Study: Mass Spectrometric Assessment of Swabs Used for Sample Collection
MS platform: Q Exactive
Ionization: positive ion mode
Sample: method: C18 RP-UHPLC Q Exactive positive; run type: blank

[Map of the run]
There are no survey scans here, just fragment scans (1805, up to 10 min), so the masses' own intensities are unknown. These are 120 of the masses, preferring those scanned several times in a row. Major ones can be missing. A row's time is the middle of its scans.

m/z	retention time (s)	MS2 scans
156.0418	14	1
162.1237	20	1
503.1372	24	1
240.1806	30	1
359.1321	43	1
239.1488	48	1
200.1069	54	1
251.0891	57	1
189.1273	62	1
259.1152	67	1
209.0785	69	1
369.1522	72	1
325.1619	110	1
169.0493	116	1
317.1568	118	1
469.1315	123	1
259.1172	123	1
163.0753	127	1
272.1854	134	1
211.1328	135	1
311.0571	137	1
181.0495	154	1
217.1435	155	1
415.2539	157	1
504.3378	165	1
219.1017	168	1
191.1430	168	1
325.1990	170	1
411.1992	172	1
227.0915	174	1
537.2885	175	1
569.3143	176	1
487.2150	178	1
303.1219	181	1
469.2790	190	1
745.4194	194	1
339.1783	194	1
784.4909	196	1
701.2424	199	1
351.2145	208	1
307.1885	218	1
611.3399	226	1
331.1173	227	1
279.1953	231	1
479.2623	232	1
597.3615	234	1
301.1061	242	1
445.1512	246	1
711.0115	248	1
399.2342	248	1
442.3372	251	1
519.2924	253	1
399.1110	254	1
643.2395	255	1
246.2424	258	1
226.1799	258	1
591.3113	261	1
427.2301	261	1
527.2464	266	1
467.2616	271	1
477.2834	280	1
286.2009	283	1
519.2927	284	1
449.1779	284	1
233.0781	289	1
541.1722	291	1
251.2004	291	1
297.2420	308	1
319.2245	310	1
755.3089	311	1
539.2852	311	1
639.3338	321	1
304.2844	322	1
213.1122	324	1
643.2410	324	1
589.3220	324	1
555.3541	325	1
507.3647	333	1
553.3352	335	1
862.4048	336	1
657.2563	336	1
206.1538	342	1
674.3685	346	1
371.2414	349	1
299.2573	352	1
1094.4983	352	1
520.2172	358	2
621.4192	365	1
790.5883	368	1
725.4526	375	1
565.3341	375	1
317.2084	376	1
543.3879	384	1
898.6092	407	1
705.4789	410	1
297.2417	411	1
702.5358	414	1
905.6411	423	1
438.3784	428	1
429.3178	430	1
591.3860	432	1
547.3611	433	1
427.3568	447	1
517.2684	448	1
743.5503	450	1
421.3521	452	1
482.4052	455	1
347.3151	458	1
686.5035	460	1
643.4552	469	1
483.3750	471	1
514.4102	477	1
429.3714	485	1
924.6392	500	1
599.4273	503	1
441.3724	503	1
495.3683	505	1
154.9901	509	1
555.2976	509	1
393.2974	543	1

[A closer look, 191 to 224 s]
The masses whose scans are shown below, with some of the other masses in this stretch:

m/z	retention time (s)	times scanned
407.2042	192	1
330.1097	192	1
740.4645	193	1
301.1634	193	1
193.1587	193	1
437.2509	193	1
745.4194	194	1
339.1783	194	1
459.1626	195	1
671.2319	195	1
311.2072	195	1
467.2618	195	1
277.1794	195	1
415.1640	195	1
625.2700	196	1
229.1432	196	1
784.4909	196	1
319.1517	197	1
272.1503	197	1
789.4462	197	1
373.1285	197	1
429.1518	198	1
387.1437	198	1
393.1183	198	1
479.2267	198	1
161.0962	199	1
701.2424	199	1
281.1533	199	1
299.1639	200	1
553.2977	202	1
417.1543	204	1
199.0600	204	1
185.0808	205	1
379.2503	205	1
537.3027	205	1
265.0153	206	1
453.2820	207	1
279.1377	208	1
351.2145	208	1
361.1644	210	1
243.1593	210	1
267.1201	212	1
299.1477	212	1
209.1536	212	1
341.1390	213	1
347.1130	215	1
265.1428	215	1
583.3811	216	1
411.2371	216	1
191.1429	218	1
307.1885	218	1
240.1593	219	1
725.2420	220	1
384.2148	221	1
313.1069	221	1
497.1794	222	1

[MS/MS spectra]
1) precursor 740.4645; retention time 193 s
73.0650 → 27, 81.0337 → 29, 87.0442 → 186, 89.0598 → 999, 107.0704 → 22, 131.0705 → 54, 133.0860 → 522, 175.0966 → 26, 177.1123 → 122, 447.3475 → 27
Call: Likely HO-PEG16-OH, OCCOCCOCCOCCOCCOCCOCCOCCOCCOCCOCCOCCOCCOCCOCCOCCO (C32H66O17, [M+NH4]+). Confidence 0.84. Likely class: Organooxygen compounds.
Assigned peaks: 87.0442: C4H7O2+; 89.0598: C4H9O2+; 131.0705: C6H11O3+; 133.0860: C6H13O3+; 177.1123: C8H17O4+
Structure candidates for C32H66O17 [M+NH4]+, most likely first: HO-PEG16-OH, OCCOCCOCCOCCOCCOCCOCCOCCOCCOCCOCCOCCOCCOCCOCCOCCO 84%; none of these 16%

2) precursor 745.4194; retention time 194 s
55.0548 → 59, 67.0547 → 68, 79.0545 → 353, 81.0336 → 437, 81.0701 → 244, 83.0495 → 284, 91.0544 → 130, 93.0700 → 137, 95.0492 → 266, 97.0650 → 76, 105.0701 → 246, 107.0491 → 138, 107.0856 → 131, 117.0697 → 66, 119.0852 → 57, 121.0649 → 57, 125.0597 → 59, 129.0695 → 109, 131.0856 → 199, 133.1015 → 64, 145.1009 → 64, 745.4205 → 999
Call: Comes out with scan 1, and the two masses fit one molecule, C32H66O17, as [M+NH4]+ there and [M+Na]+ here. Likely HO-PEG16-OH, OCCOCCOCCOCCOCCOCCOCCOCCOCCOCCOCCOCCOCCOCCOCCOCCO (C32H66O17, [M+Na]+). Confidence 0.78. Likely class: Organooxygen compounds. This ion alone may not settle the call.
Assigned peaks: 55.0548: C4H7+; 67.0547: C5H7+; 79.0545: C6H7+; 81.0336: C5H5O+; 81.0701: C6H9+; 83.0495: C5H7O+; 91.0544: C7H7+; 93.0700: C7H9+; 95.0492: C6H7O+; 97.0650: C6H9O+; 105.0701: C8H9+; 107.0491: C7H7O+; 107.0856: C8H11+; 117.0697: C9H9+; 119.0852: C9H11+; 121.0649: C8H9O+; 125.0597: C7H9O2+; 129.0695: C10H9+; 131.0856: C10H11+; 133.1015: C10H13+; 145.1009: C11H13+; 745.4205: precursor

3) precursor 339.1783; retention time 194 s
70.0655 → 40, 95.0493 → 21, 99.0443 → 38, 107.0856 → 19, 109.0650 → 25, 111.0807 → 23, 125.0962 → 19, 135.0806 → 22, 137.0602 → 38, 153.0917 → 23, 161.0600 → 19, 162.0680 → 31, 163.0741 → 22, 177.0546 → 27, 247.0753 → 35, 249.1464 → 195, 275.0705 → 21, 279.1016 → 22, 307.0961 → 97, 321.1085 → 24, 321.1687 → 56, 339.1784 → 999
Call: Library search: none. No confident formula. Precursor loses H2O to 321.1687. Low-mass fragments fit 153.0917 C9H13O2+, 137.0602 C8H9O2+, 135.0806 C9H11O+, 111.0807 C7H11O+, 109.0650 C7H9O+, 107.0856 C8H11+, 99.0443 C5H7O2+, 95.0493 C6H7O+, 70.0655 C4H8N+. Often a marker: 70.0655 (proline immonium); isomers are possible.

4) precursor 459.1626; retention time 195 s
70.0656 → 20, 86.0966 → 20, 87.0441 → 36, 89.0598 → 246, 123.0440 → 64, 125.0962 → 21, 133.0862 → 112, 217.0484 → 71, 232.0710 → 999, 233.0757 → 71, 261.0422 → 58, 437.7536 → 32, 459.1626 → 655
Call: Tentatively COc1cc(C(O)C(CO)Oc2c(OC)cc(C=CCO)cc2OC)cc(OC)c1O (C22H28O9, [M+Na]+). Confidence 0.50.
Assigned peaks: 89.0598: C4H9O2+; 123.0440: C7H7O2+; 133.0862: C6H13O3+; 232.0710: C11H13NaO4+•; 459.1626: precursor
Structure candidates for C22H28O9 [M+Na]+, most likely first: COc1cc(C(O)C(CO)Oc2c(OC)cc(C=CCO)cc2OC)cc(OC)c1O 50%; none of these 50%

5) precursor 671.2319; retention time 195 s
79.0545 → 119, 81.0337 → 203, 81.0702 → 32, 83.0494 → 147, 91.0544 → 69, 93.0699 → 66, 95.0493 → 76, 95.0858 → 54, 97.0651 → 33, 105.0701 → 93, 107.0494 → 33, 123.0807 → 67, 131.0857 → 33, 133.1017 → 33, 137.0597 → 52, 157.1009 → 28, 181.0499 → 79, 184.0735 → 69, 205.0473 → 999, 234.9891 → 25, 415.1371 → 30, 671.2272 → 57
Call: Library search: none. Tentative formulas, best first: C27H44O17P+ 0.85; C32H40NaO14+ 0.12. If right, neutral C27H43O17P, [M+H]+. Under C27H44O17P+: fragment formulas: 205.0473 C4H14O7P+, 181.0499 C9H9O4+, 137.0597 C8H9O2+, 105.0701 C8H9+, 95.0858 C7H11+, 95.0493 C6H7O+, 93.0699 C7H9+, 91.0544 C7H7+, 83.0494 C5H7O+, 81.0337 C5H5O+, 79.0545 C6H7+.

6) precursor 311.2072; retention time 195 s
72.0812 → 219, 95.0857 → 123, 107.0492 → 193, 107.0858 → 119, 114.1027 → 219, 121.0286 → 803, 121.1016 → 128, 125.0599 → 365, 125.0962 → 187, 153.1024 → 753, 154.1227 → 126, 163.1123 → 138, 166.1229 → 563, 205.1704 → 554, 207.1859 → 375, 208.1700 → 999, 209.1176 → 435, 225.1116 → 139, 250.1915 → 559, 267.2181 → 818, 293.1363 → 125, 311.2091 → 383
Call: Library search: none. No confident formula. Precursor loses CO2 to 267.2181. Low-mass fragments fit 166.1229 C10H16NO+, 154.1227 C9H16NO+, 153.1024 C8H13N2O+, 114.1027 C5H12N3+, 107.0858 C8H11+, 107.0492 C7H7O+, 95.0857 C7H11+, 72.0812 C4H10N+.

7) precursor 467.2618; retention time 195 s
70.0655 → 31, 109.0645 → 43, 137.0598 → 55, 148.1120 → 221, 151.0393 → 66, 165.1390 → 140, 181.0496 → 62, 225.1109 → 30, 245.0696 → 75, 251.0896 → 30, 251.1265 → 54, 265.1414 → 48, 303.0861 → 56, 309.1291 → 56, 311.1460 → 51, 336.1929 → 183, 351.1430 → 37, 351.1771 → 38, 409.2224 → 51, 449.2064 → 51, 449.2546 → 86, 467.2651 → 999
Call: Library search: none. No confident formula. Low-mass fragments fit 165.1390 C10H17N2+, 148.1120 C10H14N+, 70.0655 C4H8N+.

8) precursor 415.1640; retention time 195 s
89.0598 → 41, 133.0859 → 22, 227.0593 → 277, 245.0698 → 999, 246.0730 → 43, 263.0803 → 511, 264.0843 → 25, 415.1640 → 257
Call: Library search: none. Tentative formulas, best first: C17H27N4O6S+ 0.15.

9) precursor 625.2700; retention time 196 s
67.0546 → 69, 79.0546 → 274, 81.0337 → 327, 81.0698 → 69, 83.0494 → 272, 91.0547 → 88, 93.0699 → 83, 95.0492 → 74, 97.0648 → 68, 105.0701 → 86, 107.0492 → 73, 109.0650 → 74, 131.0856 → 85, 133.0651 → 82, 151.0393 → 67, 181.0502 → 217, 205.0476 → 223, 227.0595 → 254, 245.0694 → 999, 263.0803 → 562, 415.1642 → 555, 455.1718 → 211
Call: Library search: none. No confident formula. Low-mass fragments fit 131.0856 C10H11+, 109.0650 C7H9O+, 107.0492 C7H7O+, 105.0701 C8H9+, 97.0648 C6H9O+, 95.0492 C6H7O+, 93.0699 C7H9+, 91.0547 C7H7+, 83.0494 C5H7O+, 81.0698 C6H9+, 81.0337 C5H5O+, 79.0546 C6H7+, 67.0546 C5H7+.

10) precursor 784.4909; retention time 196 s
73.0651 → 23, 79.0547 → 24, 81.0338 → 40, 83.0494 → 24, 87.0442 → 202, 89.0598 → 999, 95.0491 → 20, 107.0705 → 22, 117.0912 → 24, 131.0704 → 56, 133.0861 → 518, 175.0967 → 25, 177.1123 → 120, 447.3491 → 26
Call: Likely HO-PEG17-OH, OCCOCCOCCOCCOCCOCCOCCOCCOCCOCCOCCOCCOCCOCCOCCOCCOCCO (C34H70O18, [M+NH4]+). Confidence 0.87. Likely class: Organooxygen compounds.
Assigned peaks: 87.0442: C4H7O2+; 89.0598: C4H9O2+; 131.0704: C6H11O3+; 133.0861: C6H13O3+; 177.1123: C8H17O4+
Structure candidates for C34H70O18 [M+NH4]+, most likely first: HO-PEG17-OH, OCCOCCOCCOCCOCCOCCOCCOCCOCCOCCOCCOCCOCCOCCOCCOCCOCCO 87%; none of these 13%

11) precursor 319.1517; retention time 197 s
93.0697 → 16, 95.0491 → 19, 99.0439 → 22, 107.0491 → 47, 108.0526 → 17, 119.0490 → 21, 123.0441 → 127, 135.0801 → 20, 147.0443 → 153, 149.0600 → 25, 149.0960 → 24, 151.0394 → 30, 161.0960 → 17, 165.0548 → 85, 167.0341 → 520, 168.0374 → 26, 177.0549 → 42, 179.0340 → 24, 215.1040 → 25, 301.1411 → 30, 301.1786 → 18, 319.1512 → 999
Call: Ion C16H24NaO5+, likely [M+Na]+ of C16H24O5; structure open. Confidence 0.84.
Assigned peaks: 99.0439: C5H7O2+; 107.0491: C7H7O+; 119.0490: C8H7O+; 123.0441: C7H7O2+; 147.0443: C9H7O2+; 149.0600: C9H9O2+; 149.0960: C10H13O+; 151.0394: C8H7O3+; 165.0548: C9H9O3+; 167.0341: C8H7O4+; 177.0549: C10H9O3+; 179.0340: C9H7O4+; 215.1040: C12H16NaO2+; 301.1411: C16H22NaO4+ (loss of H2O); 319.1512: precursor

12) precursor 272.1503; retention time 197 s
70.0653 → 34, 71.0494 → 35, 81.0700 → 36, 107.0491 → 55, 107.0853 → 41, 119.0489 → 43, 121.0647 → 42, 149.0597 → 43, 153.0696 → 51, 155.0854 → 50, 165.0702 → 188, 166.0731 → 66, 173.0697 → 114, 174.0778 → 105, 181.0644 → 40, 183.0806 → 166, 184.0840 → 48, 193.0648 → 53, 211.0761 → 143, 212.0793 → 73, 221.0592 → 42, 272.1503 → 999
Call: Likely 1,N6-4-Oxo-(2E)-nonenal-adenine, CCCCCC(=O)Cc1cnc2c3[nH]cnc3ncn12 (C14H17N5O, [M+H]+). This scan alone may not settle the call. Confidence 0.72.
Assigned peaks: 70.0653: C4H8N+; 71.0494: C4H7O+; 81.0700: C6H9+; 107.0491: C7H7O+; 107.0853: C8H11+; 119.0489: C8H7O+; 121.0647: C8H9O+; 173.0697: C8H7N5+•; 174.0778: C8H8N5+ (loss of C6H10O); 272.1503: precursor
Structure candidates for C14H17N5O [M+H]+, most likely first: 1,N6-4-Oxo-(2E)-nonenal-adenine, CCCCCC(=O)Cc1cnc2c3[nH]cnc3ncn12 72%; none of these 28%

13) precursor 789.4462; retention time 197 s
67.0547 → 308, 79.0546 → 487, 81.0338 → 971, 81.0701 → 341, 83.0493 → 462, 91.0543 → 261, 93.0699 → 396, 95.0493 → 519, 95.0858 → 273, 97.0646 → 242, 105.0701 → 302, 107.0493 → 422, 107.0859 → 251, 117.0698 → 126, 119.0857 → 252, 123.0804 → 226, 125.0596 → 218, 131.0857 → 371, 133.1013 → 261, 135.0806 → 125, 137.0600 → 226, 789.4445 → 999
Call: Appears at about the same time as scan 10, and the two masses fit one molecule, C34H70O18, as [M+NH4]+ there and [M+Na]+ here. Likely HO-PEG17-OH, OCCOCCOCCOCCOCCOCCOCCOCCOCCOCCOCCOCCOCCOCCOCCOCCOCCO (C34H70O18, [M+Na]+). This ion alone may not settle the call. Confidence 0.72.
Assigned peaks: 67.0547: C5H7+; 79.0546: C6H7+; 81.0338: C5H5O+; 81.0701: C6H9+; 83.0493: C5H7O+; 91.0543: C7H7+; 93.0699: C7H9+; 95.0493: C6H7O+; 95.0858: C7H11+; 97.0646: C6H9O+; 105.0701: C8H9+; 107.0493: C7H7O+; 107.0859: C8H11+; 117.0698: C9H9+; 119.0857: C9H11+; 125.0596: C7H9O2+; 131.0857: C10H11+; 133.1013: C10H13+; 135.0806: C9H11O+; 137.0600: C8H9O2+; 789.4445: precursor

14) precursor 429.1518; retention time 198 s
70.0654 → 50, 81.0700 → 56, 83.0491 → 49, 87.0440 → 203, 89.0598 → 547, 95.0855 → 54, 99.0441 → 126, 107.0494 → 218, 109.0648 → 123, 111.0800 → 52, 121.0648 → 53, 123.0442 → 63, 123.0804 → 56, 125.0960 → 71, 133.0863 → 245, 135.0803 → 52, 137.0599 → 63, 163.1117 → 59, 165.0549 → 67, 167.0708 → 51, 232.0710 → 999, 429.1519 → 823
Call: Ion C21H26NaO8+, likely [M+Na]+ of C21H26O8; structure open. Confidence 0.87.
Assigned peaks: 81.0700: C6H9+; 83.0491: C5H7O+; 87.0440: C4H7O2+; 89.0598: C4H9O2+; 95.0855: C7H11+; 99.0441: C5H7O2+; 107.0494: C7H7O+; 109.0648: C7H9O+; 111.0800: C7H11O+; 121.0648: C8H9O+; 123.0442: C7H7O2+; 133.0863: C6H13O3+; 135.0803: C9H11O+; 137.0599: C8H9O2+; 163.1117: C11H15O+; 165.0549: C9H9O3+; 167.0708: C9H11O3+; 232.0710: C11H13NaO4+•; 429.1519: precursor
Structure candidates for C21H26O8 [M+Na]+, most likely first: COc1cc(C(O)C(CO)Oc2c(OC)cc(C=CCO)cc2OC)ccc1O 38%; none of these 62%

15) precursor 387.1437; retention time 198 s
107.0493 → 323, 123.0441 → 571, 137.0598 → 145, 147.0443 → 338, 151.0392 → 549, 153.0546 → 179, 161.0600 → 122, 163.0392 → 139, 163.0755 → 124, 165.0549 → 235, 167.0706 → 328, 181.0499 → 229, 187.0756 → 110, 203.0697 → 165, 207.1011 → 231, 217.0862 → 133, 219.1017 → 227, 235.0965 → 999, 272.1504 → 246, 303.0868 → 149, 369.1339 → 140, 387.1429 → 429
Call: Best ion formula, uncertain: C21H23O7+. Confidence 0.76.
Assigned peaks: 107.0493: C7H7O+; 123.0441: C7H7O2+; 137.0598: C8H9O2+; 147.0443: C9H7O2+; 151.0392: C8H7O3+; 153.0546: C8H9O3+; 161.0600: C10H9O2+; 163.0392: C9H7O3+; 163.0755: C10H11O2+; 165.0549: C9H9O3+; 167.0706: C9H11O3+; 181.0499: C9H9O4+; 187.0756: C12H11O2+; 203.0697: C12H11O3+; 207.1011: C12H15O3+; 217.0862: C13H13O3+; 219.1017: C13H15O3+; 235.0965: C13H15O4+; 303.0868: C16H15O6+ (loss of C5H8O); 369.1339: C21H21O6+ (loss of H2O); 387.1429: precursor

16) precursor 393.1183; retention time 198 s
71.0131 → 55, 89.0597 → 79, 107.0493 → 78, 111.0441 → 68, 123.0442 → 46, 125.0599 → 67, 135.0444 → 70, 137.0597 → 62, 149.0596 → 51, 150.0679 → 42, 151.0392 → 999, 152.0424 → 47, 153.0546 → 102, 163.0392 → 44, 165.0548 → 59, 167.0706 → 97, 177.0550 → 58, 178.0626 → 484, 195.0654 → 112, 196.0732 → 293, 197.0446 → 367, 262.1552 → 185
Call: Ion C19H21O9+, likely [M+H]+ of C19H20O9; structure open. Confidence 0.77.
Assigned peaks: 71.0131: C3H3O2+; 89.0597: C4H9O2+; 107.0493: C7H7O+; 111.0441: C6H7O2+; 123.0442: C7H7O2+; 125.0599: C7H9O2+; 135.0444: C8H7O2+; 137.0597: C8H9O2+; 149.0596: C9H9O2+; 151.0392: C8H7O3+; 153.0546: C8H9O3+; 163.0392: C9H7O3+; 165.0548: C9H9O3+; 167.0706: C9H11O3+; 177.0550: C10H9O3+; 178.0626: C10H10O3+•; 195.0654: C10H11O4+; 196.0732: C10H12O4+•; 197.0446: C9H9O5+
Structure candidates for C19H20O9 [M+H]+, most likely first: COc1cc(C(=O)C(CO)Oc2c(OC)cc(C(=O)O)cc2OC)ccc1O (in silico) 18%; none of these 82%

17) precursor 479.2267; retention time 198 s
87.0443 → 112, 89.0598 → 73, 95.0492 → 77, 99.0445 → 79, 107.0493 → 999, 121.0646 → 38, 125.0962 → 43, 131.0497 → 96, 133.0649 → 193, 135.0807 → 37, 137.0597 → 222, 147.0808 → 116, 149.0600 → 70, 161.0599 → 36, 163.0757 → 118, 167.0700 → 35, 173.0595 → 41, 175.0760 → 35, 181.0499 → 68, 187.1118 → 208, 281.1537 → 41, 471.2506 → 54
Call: [M+H]+ of C25H34O9; a weak lead is OCC1OC(OC(CCc2ccc(O)cc2)CC(O)CCc2ccc(O)cc2)C(O)C(O)C1O or something close to it. Confidence 0.51.
Assigned peaks: 87.0443: C4H7O2+; 89.0598: C4H9O2+; 95.0492: C6H7O+; 99.0445: C5H7O2+; 107.0493: C7H7O+; 131.0497: C9H7O+; 133.0649: C9H9O+; 137.0597: C8H9O2+; 147.0808: C10H11O+; 149.0600: C9H9O2+; 163.0757: C10H11O2+; 173.0595: C11H9O2+; 181.0499: C9H9O4+; 187.1118: C13H15O+; 281.1537: C19H21O2+
Structure candidates for C25H34O9 [M+H]+, most likely first: OCC1OC(OC(CCc2ccc(O)cc2)CC(O)CCc2ccc(O)cc2)C(O)C(O)C1O 18%; none of these 82%

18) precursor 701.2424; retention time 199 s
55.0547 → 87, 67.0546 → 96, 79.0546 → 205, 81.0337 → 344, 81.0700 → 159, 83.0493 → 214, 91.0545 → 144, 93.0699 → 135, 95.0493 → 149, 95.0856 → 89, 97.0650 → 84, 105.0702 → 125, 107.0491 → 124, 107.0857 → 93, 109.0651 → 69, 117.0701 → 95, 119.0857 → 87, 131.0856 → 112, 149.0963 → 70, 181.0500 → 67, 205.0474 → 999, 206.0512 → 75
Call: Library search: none. No confident formula. Low-mass fragments fit 149.0963 C10H13O+, 131.0856 C10H11+, 119.0857 C9H11+, 117.0701 C9H9+, 109.0651 C7H9O+, 107.0857 C8H11+, 107.0491 C7H7O+, 105.0702 C8H9+, 97.0650 C6H9O+, 95.0856 C7H11+, 95.0493 C6H7O+, 93.0699 C7H9+, 91.0545 C7H7+, 83.0493 C5H7O+, 81.0700 C6H9+, 81.0337 C5H5O+, 79.0546 C6H7+, 67.0546 C5H7+, 55.0547 C4H7+.

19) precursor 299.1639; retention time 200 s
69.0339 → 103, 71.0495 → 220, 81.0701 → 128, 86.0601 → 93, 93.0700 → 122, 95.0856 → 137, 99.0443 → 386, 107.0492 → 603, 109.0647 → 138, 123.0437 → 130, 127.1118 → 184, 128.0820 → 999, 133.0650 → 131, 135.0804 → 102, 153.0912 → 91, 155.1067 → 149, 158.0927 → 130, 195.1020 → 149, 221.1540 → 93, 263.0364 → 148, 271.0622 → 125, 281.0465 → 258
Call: Best ion formula, uncertain: C19H23O3+. Confidence 0.79.
Assigned peaks: 69.0339: C4H5O+; 71.0495: C4H7O+; 81.0701: C6H9+; 93.0700: C7H9+; 95.0856: C7H11+; 99.0443: C5H7O2+; 107.0492: C7H7O+; 109.0647: C7H9O+; 123.0437: C7H7O2+; 127.1118: C8H15O+; 133.0650: C9H9O+; 135.0804: C9H11O+; 153.0912: C9H13O2+; 155.1067: C9H15O2+; 195.1020: C11H15O3+

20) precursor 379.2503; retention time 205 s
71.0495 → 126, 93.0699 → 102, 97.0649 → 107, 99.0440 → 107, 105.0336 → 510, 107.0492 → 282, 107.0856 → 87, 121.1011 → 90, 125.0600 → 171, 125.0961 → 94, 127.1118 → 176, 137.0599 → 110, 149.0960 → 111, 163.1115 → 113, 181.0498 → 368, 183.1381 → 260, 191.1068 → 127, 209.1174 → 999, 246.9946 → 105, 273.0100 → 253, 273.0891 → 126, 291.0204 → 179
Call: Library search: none. Tentative formulas, best first: C19H39O5S+ 0.16. Low-mass fragments fit 127.1118 C8H15O+, 125.0600 C7H9O2+, 121.1011 C9H13+, 107.0856 C8H11+, 107.0492 C7H7O+, 97.0649 C6H9O+, 93.0699 C7H9+, 71.0495 C4H7O+.

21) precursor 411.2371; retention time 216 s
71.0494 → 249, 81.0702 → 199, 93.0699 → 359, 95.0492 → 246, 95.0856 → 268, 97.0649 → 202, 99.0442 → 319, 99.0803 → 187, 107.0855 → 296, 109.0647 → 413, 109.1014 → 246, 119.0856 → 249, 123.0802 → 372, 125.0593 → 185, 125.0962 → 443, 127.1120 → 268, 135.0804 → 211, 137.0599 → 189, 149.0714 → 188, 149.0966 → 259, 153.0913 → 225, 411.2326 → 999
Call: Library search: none. No confident formula. Low-mass fragments fit 149.0966 C10H13O+, 127.1120 C8H15O+, 119.0856 C9H11+, 109.1014 C8H13+, 107.0855 C8H11+, 99.0442 C5H7O2+, 97.0649 C6H9O+, 95.0856 C7H11+, 95.0492 C6H7O+, 93.0699 C7H9+, 81.0702 C6H9+, 71.0494 C4H7O+.

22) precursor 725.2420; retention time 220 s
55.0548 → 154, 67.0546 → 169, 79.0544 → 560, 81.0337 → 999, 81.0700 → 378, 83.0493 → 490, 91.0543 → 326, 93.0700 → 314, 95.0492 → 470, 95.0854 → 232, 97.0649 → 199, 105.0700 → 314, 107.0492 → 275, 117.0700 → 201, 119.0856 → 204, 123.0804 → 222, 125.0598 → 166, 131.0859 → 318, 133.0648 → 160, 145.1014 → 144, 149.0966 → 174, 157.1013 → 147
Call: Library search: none. Tentative formulas, best first: C37H41O15+ 0.49. Low-mass fragments fit 157.1013 C12H13+, 149.0966 C10H13O+, 145.1014 C11H13+, 131.0859 C10H11+, 125.0598 C7H9O2+, 119.0856 C9H11+, 117.0700 C9H9+, 107.0492 C7H7O+, 105.0700 C8H9+, 97.0649 C6H9O+, 95.0854 C7H11+, 95.0492 C6H7O+, 93.0700 C7H9+, 91.0543 C7H7+, 83.0493 C5H7O+, 81.0700 C6H9+, 81.0337 C5H5O+, 79.0544 C6H7+, 67.0546 C5H7+, 55.0548 C4H7+. Often a marker: 91.0543 (benzyl or tropylium); isomers are possible.

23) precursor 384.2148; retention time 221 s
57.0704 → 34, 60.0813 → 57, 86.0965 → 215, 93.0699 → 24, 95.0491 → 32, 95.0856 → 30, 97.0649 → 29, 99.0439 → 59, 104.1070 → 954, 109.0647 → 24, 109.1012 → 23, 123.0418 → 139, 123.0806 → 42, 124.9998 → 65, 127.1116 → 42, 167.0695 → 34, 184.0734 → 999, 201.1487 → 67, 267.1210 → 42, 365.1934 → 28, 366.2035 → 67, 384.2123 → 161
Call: Tentatively the lipid LPC 8:0 (C16H34NO7P, [M+H]+). Confidence 0.60.
Assigned peaks: 60.0813: C3H10N+; 86.0965: C5H12N+; 99.0439: C5H7O2+; 104.1070: C5H14NO+; 124.9998: C2H6O4P+; 127.1116: C8H15O+; 184.0734: C5H15NO4P+; 201.1487: C11H21O3+; 366.2035: C16H33NO6P+ (loss of H2O); 384.2123: precursor

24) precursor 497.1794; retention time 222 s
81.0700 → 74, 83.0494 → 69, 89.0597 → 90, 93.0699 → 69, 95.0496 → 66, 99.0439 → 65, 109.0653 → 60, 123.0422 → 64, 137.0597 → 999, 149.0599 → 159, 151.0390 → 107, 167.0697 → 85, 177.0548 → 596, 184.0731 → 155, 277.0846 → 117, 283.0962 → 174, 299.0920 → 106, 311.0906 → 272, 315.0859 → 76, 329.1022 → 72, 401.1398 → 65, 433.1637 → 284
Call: Ion C27H29O9+, likely [M+H]+ of C27H28O9; structure open. Confidence 0.87.
Assigned peaks: 81.0700: C6H9+; 83.0494: C5H7O+; 89.0597: C4H9O2+; 93.0699: C7H9+; 95.0496: C6H7O+; 99.0439: C5H7O2+; 109.0653: C7H9O+; 137.0597: C8H9O2+; 149.0599: C9H9O2+; 151.0390: C8H7O3+; 167.0697: C9H11O3+; 177.0548: C10H9O3+; 277.0846: C18H13O3+; 283.0962: C17H15O4+; 299.0920: C17H15O5+; 311.0906: C18H15O5+; 315.0859: C17H15O6+; 329.1022: C18H17O6+; 401.1398: C25H21O5+; 433.1637: C26H25O6+ (loss of CH2O2 + H2O)

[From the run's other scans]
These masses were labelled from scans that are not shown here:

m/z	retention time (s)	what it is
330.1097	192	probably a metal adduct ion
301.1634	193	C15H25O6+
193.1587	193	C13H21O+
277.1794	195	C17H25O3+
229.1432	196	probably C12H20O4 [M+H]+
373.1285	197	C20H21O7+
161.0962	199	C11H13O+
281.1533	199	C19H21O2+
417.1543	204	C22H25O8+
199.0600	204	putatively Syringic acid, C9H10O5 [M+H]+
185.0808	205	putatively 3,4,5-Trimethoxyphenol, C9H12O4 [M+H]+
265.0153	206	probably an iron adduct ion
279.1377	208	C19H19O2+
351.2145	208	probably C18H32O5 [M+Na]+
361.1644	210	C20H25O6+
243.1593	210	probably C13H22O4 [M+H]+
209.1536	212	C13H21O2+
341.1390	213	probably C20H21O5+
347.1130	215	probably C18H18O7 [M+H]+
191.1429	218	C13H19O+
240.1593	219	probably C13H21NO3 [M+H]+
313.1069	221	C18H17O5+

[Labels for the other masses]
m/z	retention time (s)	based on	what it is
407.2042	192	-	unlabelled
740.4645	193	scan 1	likely HO-PEG16-OH, C32H66O17 [M+NH4]+, usually a lab contaminant
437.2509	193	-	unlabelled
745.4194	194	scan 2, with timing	probably [M+Na]+ of the molecule that gives 740.4645 (likely HO-PEG16-OH), usually a lab contaminant
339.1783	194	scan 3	unlabelled
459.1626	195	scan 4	tentatively COc1cc(C(O)C(CO)Oc2c(OC)cc(C=CCO)cc2OC)cc(OC)c1O, C22H28O9 [M+Na]+
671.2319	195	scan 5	unlabelled
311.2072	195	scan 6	unlabelled
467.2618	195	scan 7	unlabelled
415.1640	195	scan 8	unlabelled
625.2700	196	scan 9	unlabelled
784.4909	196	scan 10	likely HO-PEG17-OH, C34H70O18 [M+NH4]+, usually a lab contaminant
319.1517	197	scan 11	probably C16H24O5 [M+Na]+
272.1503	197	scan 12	likely 1,N6-4-Oxo-(2E)-nonenal-adenine, C14H17N5O [M+H]+
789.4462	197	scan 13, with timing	probably [M+Na]+ of the molecule that gives 784.4909 (likely HO-PEG17-OH), usually a lab contaminant
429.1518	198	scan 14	probably C21H26O8 [M+Na]+
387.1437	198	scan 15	tentatively C21H23O7+
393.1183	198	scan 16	probably C19H20O9 [M+H]+
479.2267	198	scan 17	tentatively OCC1OC(OC(CCc2ccc(O)cc2)CC(O)CCc2ccc(O)cc2)C(O)C(O)C1O or an isomer, C25H34O9 [M+H]+
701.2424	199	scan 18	unlabelled
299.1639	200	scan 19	tentatively C19H23O3+
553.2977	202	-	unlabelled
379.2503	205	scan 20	unlabelled
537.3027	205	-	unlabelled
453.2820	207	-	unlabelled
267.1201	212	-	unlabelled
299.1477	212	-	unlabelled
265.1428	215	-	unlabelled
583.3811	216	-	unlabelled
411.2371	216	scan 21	unlabelled
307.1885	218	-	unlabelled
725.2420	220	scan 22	unlabelled
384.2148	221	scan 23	tentatively LPC 8:0, C16H34NO7P [M+H]+
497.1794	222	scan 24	probably C27H28O9 [M+H]+

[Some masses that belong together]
- At 193 s, 2 masses probably come from one molecule, likely HO-PEG16-OH (C32H66O17), usually a lab contaminant: 740.4645 [M+NH4]+ and 745.4194 [M+Na]+.
- At 196 s, 2 masses probably come from one molecule, likely HO-PEG17-OH (C34H70O18), usually a lab contaminant: 784.4909 [M+NH4]+ and 789.4462 [M+Na]+.